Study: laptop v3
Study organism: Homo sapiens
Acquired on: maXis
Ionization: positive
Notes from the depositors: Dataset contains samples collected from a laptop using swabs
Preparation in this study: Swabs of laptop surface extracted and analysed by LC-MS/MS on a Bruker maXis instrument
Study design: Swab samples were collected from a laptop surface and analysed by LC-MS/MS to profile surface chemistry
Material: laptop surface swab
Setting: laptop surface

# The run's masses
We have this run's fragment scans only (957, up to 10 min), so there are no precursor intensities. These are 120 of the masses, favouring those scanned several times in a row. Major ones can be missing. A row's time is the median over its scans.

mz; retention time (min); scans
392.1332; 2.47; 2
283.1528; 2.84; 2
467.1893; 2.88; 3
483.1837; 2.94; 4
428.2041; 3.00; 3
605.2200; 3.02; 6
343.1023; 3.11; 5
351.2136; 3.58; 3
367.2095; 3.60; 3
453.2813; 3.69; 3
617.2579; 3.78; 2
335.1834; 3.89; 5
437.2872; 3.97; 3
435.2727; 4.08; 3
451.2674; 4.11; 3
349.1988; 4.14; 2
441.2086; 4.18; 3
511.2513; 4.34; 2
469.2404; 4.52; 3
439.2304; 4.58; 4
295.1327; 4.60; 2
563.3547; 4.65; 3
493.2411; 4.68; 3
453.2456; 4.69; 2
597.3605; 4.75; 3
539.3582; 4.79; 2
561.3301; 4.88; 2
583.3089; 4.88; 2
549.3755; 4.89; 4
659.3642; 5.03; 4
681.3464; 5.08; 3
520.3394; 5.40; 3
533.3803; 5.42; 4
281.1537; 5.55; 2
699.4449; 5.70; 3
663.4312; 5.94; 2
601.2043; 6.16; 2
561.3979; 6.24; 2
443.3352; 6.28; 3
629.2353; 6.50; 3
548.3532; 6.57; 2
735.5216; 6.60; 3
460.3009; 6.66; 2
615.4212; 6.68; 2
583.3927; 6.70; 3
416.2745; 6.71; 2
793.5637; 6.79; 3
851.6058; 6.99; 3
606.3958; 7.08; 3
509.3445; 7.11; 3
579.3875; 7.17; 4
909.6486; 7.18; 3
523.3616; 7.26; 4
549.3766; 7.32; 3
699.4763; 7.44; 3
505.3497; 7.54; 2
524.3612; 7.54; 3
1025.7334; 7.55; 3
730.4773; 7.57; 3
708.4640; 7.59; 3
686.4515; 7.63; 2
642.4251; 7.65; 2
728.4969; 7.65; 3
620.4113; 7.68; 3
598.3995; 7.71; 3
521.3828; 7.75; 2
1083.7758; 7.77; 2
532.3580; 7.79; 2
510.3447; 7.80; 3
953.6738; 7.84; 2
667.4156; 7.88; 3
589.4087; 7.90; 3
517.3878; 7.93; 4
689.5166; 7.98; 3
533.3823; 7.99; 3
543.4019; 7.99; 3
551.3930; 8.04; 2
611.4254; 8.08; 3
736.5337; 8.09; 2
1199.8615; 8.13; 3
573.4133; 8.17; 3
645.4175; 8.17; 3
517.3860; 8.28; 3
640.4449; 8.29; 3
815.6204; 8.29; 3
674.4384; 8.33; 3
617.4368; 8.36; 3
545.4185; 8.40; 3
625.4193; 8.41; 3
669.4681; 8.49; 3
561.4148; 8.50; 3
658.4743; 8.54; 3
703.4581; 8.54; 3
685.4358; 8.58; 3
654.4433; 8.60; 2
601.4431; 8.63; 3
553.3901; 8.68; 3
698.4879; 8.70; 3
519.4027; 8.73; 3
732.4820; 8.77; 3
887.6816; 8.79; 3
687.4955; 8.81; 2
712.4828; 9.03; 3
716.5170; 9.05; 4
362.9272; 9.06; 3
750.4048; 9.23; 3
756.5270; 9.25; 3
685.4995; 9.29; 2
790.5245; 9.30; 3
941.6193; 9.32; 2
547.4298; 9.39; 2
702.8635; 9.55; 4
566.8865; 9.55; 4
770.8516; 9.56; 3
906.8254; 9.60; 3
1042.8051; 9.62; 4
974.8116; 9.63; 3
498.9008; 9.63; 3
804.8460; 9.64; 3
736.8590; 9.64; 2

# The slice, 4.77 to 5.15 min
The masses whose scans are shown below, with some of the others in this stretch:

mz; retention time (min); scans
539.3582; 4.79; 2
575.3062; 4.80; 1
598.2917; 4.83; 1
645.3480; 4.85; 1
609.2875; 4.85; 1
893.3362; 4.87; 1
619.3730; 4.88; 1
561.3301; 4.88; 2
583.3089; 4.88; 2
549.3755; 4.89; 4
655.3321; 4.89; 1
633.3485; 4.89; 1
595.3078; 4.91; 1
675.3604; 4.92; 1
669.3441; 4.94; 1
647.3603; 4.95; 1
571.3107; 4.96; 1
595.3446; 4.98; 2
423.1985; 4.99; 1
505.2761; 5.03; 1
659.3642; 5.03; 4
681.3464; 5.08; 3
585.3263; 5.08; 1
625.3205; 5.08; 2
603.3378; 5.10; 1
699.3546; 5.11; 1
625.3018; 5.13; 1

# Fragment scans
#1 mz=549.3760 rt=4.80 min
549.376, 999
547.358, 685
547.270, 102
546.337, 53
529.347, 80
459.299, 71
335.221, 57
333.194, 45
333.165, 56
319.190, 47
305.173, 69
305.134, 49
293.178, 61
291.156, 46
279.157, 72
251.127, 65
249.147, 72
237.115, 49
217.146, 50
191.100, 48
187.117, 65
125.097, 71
Ion formula probably C32H53O7+. A better scan would help confirm this.

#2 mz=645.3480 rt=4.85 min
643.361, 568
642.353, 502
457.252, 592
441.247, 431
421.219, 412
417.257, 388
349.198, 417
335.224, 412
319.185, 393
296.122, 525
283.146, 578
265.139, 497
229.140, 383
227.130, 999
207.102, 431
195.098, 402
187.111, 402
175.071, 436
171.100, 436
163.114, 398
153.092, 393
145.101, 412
Ion formula probably C32H53O13+. Another ion of the same compound would help confirm this.

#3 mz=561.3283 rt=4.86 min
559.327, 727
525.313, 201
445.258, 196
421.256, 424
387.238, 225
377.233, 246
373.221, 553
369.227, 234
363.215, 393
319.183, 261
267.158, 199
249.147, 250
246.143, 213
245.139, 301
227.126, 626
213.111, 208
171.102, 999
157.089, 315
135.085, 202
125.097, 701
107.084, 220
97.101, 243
Ion formula probably C28H49O11+. A better scan would help confirm this.

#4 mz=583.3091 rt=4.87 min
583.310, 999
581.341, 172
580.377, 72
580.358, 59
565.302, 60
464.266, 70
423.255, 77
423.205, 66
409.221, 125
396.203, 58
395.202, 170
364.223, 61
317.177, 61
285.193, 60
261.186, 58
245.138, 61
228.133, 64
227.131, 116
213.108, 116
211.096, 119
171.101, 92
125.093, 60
Ion formula probably C28H48NaO11+. Another ion of the same compound would help confirm this. Estimated probability 0.73.

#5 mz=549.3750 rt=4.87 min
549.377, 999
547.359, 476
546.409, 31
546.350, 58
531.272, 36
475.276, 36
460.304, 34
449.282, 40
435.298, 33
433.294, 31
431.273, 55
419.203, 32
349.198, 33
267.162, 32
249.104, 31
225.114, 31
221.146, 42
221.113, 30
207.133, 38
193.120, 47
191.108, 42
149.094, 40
Ion formula probably C32H53O7+. A better scan would help confirm this.

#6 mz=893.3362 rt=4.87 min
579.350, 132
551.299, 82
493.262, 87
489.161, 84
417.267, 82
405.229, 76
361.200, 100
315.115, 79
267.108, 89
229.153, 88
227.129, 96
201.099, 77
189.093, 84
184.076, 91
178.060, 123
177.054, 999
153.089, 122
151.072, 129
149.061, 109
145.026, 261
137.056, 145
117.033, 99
C50H53O15+; most likely C50H52O15 as [M+H]+. No structure assigned. A better scan would help confirm this. Estimated probability 0.75.

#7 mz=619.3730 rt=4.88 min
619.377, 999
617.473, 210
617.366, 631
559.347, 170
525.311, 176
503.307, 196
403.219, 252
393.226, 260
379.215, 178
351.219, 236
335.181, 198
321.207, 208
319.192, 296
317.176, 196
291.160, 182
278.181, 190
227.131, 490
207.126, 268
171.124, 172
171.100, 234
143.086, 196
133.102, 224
Low-mass fragments fit 143.086 C11H11+, 133.102 C10H13+. No formula scored well. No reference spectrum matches.

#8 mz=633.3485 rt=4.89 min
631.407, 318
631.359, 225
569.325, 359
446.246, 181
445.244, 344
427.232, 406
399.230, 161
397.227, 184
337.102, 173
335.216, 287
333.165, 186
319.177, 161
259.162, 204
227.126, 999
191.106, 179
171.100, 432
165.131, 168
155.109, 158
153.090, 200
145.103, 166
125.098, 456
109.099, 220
Ion formula probably C31H53O13+.

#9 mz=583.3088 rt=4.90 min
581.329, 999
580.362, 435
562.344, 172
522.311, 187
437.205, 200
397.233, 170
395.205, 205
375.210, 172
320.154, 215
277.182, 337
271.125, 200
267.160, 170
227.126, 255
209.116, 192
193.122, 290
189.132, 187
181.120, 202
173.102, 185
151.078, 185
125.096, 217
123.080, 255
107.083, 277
Ion formula probably C28H48NaO11+. Another ion of the same compound would help confirm this.

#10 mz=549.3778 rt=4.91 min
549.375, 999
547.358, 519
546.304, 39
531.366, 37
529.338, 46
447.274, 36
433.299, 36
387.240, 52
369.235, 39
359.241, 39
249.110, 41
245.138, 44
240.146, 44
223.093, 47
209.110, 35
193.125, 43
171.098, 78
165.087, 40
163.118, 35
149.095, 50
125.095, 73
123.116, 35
Fragment formulas: 387.240 C20H35O7+, 125.095 C8H13O+. Ion formula probably C32H53O7+.

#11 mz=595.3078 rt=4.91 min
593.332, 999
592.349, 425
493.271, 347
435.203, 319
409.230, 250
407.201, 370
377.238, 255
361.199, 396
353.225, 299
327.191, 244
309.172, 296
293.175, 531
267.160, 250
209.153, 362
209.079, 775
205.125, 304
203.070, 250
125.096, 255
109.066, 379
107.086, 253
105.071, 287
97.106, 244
Low-mass fragments fit 109.066 C7H9O+, 107.086 C8H11+, 105.071 C8H9+. No formula scored well. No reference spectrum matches.

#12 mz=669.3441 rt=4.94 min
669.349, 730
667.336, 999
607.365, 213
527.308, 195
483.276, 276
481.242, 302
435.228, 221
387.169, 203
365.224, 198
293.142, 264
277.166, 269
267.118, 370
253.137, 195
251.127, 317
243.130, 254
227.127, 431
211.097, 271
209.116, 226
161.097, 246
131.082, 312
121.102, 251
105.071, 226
Low-mass fragments fit 121.102 C9H13+. No formula scored well. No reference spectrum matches.

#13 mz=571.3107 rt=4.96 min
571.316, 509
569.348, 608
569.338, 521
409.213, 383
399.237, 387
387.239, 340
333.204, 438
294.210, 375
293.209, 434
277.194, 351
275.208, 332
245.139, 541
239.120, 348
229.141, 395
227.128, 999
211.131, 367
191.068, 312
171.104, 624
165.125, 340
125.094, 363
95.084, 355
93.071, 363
Ion formula probably C29H47O11+. Another ion of the same compound would help confirm this.

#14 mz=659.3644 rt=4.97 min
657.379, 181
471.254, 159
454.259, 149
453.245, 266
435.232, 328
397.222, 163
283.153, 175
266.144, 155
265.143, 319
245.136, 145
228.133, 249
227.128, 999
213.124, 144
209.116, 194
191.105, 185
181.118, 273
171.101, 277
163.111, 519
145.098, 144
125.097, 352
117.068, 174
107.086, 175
Low-mass fragments fit 125.097 C8H13O+, 107.086 C8H11+. No formula scored well. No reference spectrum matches.

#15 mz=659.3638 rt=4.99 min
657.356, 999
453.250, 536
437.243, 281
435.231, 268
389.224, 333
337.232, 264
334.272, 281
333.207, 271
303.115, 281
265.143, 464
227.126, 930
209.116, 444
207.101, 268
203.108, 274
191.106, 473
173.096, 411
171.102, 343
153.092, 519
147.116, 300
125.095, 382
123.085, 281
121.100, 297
Low-mass fragments fit 171.102 C9H15O3+, 147.116 C11H15+. No formula scored well. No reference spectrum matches.

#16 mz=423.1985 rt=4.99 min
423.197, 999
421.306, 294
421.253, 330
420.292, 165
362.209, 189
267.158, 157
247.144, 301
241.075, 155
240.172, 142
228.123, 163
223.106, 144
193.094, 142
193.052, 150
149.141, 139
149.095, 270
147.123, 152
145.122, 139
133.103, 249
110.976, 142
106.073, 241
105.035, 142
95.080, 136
Ion formula probably C20H32NaO8+. Another ion of the same compound would help confirm this. Much of the strong signal is not assigned to this ion.

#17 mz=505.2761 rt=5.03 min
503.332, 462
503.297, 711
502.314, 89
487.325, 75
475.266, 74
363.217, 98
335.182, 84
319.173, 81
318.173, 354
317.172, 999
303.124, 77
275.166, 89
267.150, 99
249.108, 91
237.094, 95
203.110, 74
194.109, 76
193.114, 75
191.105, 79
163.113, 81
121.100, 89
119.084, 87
No formula scored well. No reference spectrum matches.

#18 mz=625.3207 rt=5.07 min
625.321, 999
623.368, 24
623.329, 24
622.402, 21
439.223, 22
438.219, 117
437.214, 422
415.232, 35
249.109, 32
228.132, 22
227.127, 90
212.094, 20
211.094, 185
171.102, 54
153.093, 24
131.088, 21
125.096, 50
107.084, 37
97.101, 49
Peaks explained: 227.127 C12H19O4+, 211.094 C9H16NaO4+, 171.102 C9H15O3+. Ion formula probably C30H50NaO12+.

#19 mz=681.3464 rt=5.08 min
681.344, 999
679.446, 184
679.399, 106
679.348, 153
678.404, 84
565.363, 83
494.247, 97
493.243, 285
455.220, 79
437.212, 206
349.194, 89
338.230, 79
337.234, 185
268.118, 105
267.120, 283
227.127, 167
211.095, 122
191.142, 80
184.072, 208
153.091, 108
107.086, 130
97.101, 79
Low-mass fragments fit 107.086 C8H11+, 97.101 C7H13+. No formula scored well. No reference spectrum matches.

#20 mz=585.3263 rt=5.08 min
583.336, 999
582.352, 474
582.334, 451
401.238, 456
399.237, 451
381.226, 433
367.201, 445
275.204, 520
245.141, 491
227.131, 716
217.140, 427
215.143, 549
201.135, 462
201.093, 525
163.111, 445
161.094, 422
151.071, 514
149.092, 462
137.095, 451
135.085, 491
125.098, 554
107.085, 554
The ion is C30H49O11+. Another ion of the same compound would help confirm this. Much of the strong signal is not assigned to this ion.

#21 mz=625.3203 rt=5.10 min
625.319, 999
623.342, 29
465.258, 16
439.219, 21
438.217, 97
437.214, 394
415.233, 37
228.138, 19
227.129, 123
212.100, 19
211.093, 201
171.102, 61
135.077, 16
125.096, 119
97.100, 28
Ion formula probably C30H50NaO12+.

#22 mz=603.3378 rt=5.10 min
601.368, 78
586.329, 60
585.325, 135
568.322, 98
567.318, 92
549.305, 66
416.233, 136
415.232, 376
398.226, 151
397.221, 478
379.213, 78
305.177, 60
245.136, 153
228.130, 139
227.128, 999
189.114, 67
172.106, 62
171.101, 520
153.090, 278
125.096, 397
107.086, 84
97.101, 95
Mass differences fit H2O to 585.325. Ion formula probably C30H51O12+.

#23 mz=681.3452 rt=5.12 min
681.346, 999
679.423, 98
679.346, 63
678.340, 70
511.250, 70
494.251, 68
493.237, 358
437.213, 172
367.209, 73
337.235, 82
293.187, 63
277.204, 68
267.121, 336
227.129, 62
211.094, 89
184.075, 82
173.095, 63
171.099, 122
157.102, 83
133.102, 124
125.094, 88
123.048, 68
Low-mass fragments fit 157.102 C12H13+, 133.102 C10H13+. No formula scored well. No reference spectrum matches.

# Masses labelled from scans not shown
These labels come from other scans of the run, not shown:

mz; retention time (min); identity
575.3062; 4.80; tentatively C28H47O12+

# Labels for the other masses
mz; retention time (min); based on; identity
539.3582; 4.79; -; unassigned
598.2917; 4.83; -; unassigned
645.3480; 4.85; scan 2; tentatively C32H53O13+
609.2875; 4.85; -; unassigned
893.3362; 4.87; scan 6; probably C50H52O15 [M+H]+
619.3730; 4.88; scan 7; unassigned
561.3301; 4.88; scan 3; tentatively C28H49O11+
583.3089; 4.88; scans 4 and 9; tentatively C28H48NaO11+
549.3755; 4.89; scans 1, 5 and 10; tentatively C32H53O7+
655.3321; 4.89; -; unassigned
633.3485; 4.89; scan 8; tentatively C31H53O13+
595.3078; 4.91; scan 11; unassigned
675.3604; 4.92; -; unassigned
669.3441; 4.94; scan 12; unassigned
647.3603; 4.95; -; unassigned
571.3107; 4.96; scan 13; tentatively C29H47O11+
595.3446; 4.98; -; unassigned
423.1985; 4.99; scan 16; tentatively C20H32NaO8+ (the spectrum may be mixed)
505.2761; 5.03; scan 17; unassigned
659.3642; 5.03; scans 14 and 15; unassigned
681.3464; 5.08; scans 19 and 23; unassigned
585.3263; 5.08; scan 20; probably C30H49O11+ (the spectrum may be mixed)
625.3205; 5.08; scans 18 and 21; tentatively C30H50NaO12+
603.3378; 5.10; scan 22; tentatively C30H51O12+
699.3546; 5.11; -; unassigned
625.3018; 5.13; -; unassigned